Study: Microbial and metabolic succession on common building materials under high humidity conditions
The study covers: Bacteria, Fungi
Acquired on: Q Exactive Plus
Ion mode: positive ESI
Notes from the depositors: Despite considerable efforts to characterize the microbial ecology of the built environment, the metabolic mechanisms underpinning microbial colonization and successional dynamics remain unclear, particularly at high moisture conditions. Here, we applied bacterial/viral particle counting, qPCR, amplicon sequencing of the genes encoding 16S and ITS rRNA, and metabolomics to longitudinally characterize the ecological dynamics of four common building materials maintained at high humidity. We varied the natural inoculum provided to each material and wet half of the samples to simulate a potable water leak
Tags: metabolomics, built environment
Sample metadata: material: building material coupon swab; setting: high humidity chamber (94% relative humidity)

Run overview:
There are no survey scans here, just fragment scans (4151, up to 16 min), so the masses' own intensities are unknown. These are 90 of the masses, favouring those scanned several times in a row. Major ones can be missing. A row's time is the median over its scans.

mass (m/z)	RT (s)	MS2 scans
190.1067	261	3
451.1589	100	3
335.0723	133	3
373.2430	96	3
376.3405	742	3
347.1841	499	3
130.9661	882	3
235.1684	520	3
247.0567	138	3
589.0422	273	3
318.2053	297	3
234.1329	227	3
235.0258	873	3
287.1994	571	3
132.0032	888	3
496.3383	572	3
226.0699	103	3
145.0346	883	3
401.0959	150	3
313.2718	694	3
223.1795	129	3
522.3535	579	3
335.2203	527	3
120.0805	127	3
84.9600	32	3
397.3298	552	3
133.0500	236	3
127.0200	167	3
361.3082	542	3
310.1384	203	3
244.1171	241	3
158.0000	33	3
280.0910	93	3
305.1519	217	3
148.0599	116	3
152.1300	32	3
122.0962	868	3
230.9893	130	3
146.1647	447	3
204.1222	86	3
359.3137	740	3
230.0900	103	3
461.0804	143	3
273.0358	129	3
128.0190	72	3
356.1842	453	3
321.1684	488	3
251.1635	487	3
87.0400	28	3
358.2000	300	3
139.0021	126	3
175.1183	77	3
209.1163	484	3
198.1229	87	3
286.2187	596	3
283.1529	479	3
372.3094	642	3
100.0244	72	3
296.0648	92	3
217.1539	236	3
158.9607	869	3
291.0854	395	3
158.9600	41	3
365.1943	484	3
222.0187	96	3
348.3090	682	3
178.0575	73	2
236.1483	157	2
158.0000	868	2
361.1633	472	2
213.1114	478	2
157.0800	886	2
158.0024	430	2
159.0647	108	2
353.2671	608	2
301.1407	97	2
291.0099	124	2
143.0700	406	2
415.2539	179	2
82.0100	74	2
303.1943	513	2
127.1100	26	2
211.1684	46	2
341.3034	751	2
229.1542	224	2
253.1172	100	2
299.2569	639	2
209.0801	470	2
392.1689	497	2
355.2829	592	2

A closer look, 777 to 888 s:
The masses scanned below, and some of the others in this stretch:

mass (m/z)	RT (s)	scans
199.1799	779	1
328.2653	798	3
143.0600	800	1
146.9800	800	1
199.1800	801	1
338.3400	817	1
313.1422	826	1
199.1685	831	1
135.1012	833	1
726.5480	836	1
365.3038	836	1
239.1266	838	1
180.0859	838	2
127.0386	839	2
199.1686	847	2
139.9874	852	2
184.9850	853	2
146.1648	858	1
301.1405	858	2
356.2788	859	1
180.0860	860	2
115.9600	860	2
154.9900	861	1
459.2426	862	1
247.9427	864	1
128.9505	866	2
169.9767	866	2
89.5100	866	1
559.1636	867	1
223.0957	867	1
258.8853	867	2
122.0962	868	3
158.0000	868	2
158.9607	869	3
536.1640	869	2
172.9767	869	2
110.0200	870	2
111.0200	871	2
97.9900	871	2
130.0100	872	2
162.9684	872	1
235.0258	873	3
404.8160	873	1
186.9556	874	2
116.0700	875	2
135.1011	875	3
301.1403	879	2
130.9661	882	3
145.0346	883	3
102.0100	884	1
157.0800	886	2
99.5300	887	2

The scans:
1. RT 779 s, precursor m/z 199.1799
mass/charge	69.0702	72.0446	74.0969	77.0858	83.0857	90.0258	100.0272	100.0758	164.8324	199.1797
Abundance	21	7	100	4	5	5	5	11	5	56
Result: Likely formula C11H22N2O ([M+H]+, ion C11H23N2O+). Estimated probability 0.94. Likely class: Organic carbonic acids and derivatives.
Chance of each structure for C11H22N2O [M+H]+:
3-cyclohexyl-1,1-diethylurea, CCN(CC)C(=O)NC1CCCCC1 0.20
something else 0.80
Assigned peaks:
69.0702: C5H9+
72.0446: C3H6NO+
74.0969: C4H12N+
83.0857: C6H11+
100.0758: C5H10NO+ loss of C6H13N
199.1797: C11H23N2O+ precursor

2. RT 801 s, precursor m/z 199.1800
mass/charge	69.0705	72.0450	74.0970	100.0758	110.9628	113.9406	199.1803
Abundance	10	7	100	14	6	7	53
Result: Likely formula C11H22N2O ([M+H]+, ion C11H23N2O+). Estimated probability 0.94. Likely class: Organic carbonic acids and derivatives.
Chance of each structure for C11H22N2O [M+H]+:
3-cyclohexyl-1,1-diethylurea, CCN(CC)C(=O)NC1CCCCC1 0.20
something else 0.80
Assigned peaks:
69.0705: C5H9+
72.0450: C3H6NO+
74.0970: C4H12N+
100.0758: C5H10NO+ loss of C6H13N
199.1803: C11H23N2O+ precursor

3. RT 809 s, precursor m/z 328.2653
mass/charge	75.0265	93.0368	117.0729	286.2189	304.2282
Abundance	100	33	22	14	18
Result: Ion C19H38NOS+; neutral C19H37NOS, RDBE 2; structure open.
Assigned peaks:
75.0265: C3H7S+
93.0368: C3H9OS+
117.0729: C6H13S+
286.2189: C16H32NOS+ loss of C3H6

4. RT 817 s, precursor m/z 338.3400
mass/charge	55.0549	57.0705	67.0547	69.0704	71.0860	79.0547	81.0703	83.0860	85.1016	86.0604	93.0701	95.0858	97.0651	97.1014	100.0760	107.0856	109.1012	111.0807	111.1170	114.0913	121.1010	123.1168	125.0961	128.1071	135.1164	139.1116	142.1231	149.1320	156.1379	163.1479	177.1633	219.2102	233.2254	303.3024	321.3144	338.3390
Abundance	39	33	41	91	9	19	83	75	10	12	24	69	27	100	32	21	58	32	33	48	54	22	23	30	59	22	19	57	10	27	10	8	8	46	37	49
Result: FA 22:1 amide, C22H43NO, [M+H]+ (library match). (fatty acid amide).
Assigned peaks:
55.0549: C4H7+
57.0705: C4H9+
67.0547: C5H7+
69.0704: C5H9+
71.0860: C5H11+
79.0547: C6H7+
81.0703: C6H9+
83.0860: C6H11+
85.1016: C6H13+
86.0604: C4H8NO+
93.0701: C7H9+
95.0858: C7H11+
97.0651: C6H9O+
97.1014: C7H13+
100.0760: C5H10NO+
107.0856: C8H11+
109.1012: C8H13+
111.0807: C7H11O+
111.1170: C8H15+
114.0913: C6H12NO+
121.1010: C9H13+
123.1168: C9H15+
125.0961: C8H13O+
128.1071: C7H14NO+
135.1164: C10H15+
139.1116: C9H15O+
142.1231: C8H16NO+
149.1320: C11H17+
156.1379: C9H18NO+
163.1479: C12H19+
177.1633: C13H21+
321.3144: C22H41O+ loss of NH3
338.3390: C22H44NO+ precursor

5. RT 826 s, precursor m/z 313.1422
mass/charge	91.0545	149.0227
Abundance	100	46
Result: Ion formula C19H21O4+; adduct and structure open. Estimated probability 1.00.
Assigned peaks:
91.0545: C7H7+
149.0227: C8H5O3+

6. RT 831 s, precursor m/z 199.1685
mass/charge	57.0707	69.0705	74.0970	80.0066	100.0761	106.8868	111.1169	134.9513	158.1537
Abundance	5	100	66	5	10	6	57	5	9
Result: Likely formula C12H22O2 ([M+H]+, ion C12H23O2+). Estimated probability 0.96.
Assigned peaks:
57.0707: C4H9+
69.0705: C5H9+
111.1169: C8H15+ loss of C4H8O2

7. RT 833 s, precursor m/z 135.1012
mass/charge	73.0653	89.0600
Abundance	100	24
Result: Ion formula C6H15O3+; adduct and structure open. Estimated probability 1.00. Likely class: Organooxygen compounds.
Assigned peaks:
73.0653: C4H9O+ loss of C2H6O2
89.0600: C4H9O2+ loss of C2H6O

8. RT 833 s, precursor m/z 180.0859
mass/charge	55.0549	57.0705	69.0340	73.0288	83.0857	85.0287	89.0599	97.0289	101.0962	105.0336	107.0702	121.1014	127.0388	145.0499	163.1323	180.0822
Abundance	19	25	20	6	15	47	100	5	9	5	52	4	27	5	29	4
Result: Ion formula C6H14NO5+; adduct and structure open. Estimated probability 0.99.
Assigned peaks:
55.0549: C4H7+
57.0705: C4H9+
69.0340: C4H5O+
73.0288: C3H5O2+
85.0287: C4H5O2+
89.0599: C4H9O2+ loss of C2H5NO3
97.0289: C5H5O2+
107.0702: C4H11O3+ loss of C2H3NO2
127.0388: C6H7O3+ loss of 2 H2O + NH3
145.0499: C6H9O4+ loss of H2O + NH3

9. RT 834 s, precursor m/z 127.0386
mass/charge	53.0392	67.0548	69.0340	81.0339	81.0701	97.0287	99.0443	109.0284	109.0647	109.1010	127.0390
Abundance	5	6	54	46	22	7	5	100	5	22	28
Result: Ion formula C6H7O3+; adduct and structure open. Estimated probability 1.00.
Assigned peaks:
53.0392: C4H5+ loss of C2H2O3
69.0340: C4H5O+ loss of C2H2O2
81.0339: C5H5O+ loss of CH2O2
97.0287: C5H5O2+ loss of CH2O
99.0443: C5H7O2+ loss of CO
109.0284: C6H5O2+ loss of H2O
127.0390: C6H7O3+ precursor

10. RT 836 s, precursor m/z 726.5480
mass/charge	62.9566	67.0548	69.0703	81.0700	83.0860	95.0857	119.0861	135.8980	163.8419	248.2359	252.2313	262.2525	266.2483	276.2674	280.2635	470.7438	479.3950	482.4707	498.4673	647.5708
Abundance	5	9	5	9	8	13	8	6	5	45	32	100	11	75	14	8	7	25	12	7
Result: Likely formula C41H75NO9 ([M+H]+, ion C41H76NO9+). Estimated probability 0.98.
Chance of each structure for C41H75NO9 [M+H]+:
Cordycerebroside B, CCCCCCCCCCCCC=CC(O)C(=O)NC(COC1OC(CO)C(O)C(O)C1O)C(O)C=CCC(CC)CC=C(C)CCCCCC 0.12
something else 0.88
Assigned peaks:
67.0548: C5H7+
69.0703: C5H9+
81.0700: C6H9+
83.0860: C6H11+
95.0857: C7H11+
119.0861: C9H11+
248.2359: C17H30N+
252.2313: C16H30NO+
262.2525: C18H32N+
266.2483: C17H32NO+
276.2674: C19H34N+
280.2635: C18H34NO+
479.3950: C26H55O7+
482.4707: C34H60N+
498.4673: C34H60NO+

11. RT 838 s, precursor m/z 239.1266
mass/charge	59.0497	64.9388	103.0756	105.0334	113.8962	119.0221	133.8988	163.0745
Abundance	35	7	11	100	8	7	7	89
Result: Likely formula C13H18O4 ([M+H]+, ion C13H19O4+). Estimated probability 0.98.
Chance of each structure for C13H18O4 [M+H]+:
2-[2-(2-methoxyethoxy)ethoxy]-1-phenylethanone, COCCOCCOCC(=O)c1ccccc1 0.14
1-(2-hydroxypropoxy)propan-2-yl benzoate, CC(O)COCC(C)OC(=O)c1ccccc1 0.09
something else 0.77
Assigned peaks:
59.0497: C3H7O+
103.0756: C5H11O2+
105.0334: C7H5O+
163.0745: C10H11O2+ loss of C3H8O2

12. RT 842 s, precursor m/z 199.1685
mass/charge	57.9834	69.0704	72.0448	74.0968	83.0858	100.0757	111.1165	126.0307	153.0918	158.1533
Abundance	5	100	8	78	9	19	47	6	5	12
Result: Likely formula C12H22O2 ([M+H]+, ion C12H23O2+). Estimated probability 0.97.
Assigned peaks:
69.0704: C5H9+
83.0858: C6H11+
111.1165: C8H15+ loss of C4H8O2

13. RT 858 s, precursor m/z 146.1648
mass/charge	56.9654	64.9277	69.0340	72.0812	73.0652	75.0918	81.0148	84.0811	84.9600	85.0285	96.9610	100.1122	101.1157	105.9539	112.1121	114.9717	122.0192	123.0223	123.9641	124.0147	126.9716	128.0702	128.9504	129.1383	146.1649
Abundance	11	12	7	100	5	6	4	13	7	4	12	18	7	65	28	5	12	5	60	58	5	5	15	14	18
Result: [M+H]+ of C7H19N3; best candidate, uncertain: spermidine, NCCCCNCCCN. Much of the strong signal is not assigned to this ion.

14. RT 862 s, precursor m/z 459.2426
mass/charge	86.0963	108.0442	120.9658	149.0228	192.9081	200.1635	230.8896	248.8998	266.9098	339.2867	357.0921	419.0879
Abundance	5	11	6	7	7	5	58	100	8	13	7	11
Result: By mass alone: 108.0442 C6H6NO+, 86.0963 C5H12N+. Formula: undetermined. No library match.

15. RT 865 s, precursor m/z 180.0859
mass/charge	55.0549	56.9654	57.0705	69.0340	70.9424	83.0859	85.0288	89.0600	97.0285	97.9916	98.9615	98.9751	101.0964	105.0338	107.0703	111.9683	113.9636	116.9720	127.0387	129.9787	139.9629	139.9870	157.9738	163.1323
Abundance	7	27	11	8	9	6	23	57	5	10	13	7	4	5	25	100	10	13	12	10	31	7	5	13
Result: Likely formula C6H10O5 ([M+NH4]+, ion C6H14NO5+). Much of the strong signal is not assigned to this ion.

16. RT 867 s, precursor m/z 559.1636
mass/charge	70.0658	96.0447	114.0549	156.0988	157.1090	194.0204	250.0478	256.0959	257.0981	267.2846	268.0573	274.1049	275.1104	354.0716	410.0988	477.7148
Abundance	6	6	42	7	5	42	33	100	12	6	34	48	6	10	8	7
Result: By mass alone: 114.0549 C5H8NO2+, 96.0447 C5H6NO+, 70.0658 C4H8N+. Formula: undetermined. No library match.

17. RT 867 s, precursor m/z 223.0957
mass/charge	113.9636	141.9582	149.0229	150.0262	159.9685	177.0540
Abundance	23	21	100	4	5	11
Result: C12H14O4, seen as [M+H]+; assigned to Diethyl phthalate, CCOC(=O)c1ccccc1C(=O)OCC. Estimated probability 0.95. Likely class: Benzene and substituted derivatives.
Chance of each structure for C12H14O4 [M+H]+:
Diethyl phthalate, CCOC(=O)c1ccccc1C(=O)OCC 0.95
something else 0.05
Assigned peaks:
149.0229: C8H5O3+ loss of C4H10O
177.0540: C10H9O3+ loss of C2H6O

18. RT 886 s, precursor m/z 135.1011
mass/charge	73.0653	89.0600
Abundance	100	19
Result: Likely 2-(2-Ethoxyethoxy)ethanol, CCOCCOCCO (C6H14O3, [M+H]+). Estimated probability 0.80.
Chance of each structure for C6H14O3 [M+H]+:
2-(2-Ethoxyethoxy)ethanol, CCOCCOCCO 0.80
something else 0.20
Assigned peaks:
73.0653: C4H9O+ (*CCOCC)
89.0600: C4H9O2+ loss of C2H6O

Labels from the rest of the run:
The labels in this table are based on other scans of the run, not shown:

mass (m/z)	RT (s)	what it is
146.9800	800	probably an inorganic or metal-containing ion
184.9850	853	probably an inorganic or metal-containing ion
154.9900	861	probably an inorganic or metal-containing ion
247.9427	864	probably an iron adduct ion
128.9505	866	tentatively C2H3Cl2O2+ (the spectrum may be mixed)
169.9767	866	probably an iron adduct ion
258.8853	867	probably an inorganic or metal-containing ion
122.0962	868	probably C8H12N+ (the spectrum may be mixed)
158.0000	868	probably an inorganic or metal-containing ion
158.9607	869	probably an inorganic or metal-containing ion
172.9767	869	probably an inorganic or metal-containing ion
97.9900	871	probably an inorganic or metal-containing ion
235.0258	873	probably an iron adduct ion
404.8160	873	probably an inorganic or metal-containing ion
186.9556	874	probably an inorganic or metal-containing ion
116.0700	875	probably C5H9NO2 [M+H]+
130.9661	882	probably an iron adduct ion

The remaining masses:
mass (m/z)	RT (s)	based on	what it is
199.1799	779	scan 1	probably C11H22N2O [M+H]+
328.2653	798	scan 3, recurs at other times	C19H38NOS+ (perhaps background, or a peak's tail)
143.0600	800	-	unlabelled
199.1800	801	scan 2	probably C11H22N2O [M+H]+
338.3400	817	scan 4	putatively FA 22:1 amide, C22H43NO [M+H]+, usually a lab contaminant
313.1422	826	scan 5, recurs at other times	C19H21O4+ (perhaps background, or a peak's tail)
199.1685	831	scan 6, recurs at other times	probably C12H22O2 [M+H]+ (perhaps background, or a peak's tail)
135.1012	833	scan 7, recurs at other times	C6H15O3+ (perhaps background, or a peak's tail)
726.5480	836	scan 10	probably C41H75NO9 [M+H]+
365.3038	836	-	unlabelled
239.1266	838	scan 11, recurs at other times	probably C13H18O4 [M+H]+ (perhaps background, or a peak's tail)
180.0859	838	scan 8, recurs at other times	C6H14NO5+ (perhaps background, or a peak's tail)
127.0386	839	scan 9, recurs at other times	C6H7O3+ (perhaps background, or a peak's tail)
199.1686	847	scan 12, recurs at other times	probably C12H22O2 [M+H]+ (perhaps background, or a peak's tail)
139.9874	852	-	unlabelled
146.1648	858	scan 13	tentatively spermidine, C7H19N3 [M+H]+ (the spectrum may be mixed)
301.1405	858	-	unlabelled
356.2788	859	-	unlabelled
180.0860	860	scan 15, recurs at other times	probably C6H10O5 [M+NH4]+ (the spectrum may be mixed) (perhaps background, or a peak's tail)
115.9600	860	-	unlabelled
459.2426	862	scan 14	unlabelled
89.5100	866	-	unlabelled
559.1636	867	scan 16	unlabelled
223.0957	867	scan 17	Diethyl phthalate, C12H14O4 [M+H]+, usually a lab contaminant
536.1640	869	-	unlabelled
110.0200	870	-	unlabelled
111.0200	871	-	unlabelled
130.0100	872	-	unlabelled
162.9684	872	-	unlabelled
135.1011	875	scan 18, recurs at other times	likely 2-(2-Ethoxyethoxy)ethanol, C6H14O3 [M+H]+, usually a lab contaminant (perhaps background, or a peak's tail)
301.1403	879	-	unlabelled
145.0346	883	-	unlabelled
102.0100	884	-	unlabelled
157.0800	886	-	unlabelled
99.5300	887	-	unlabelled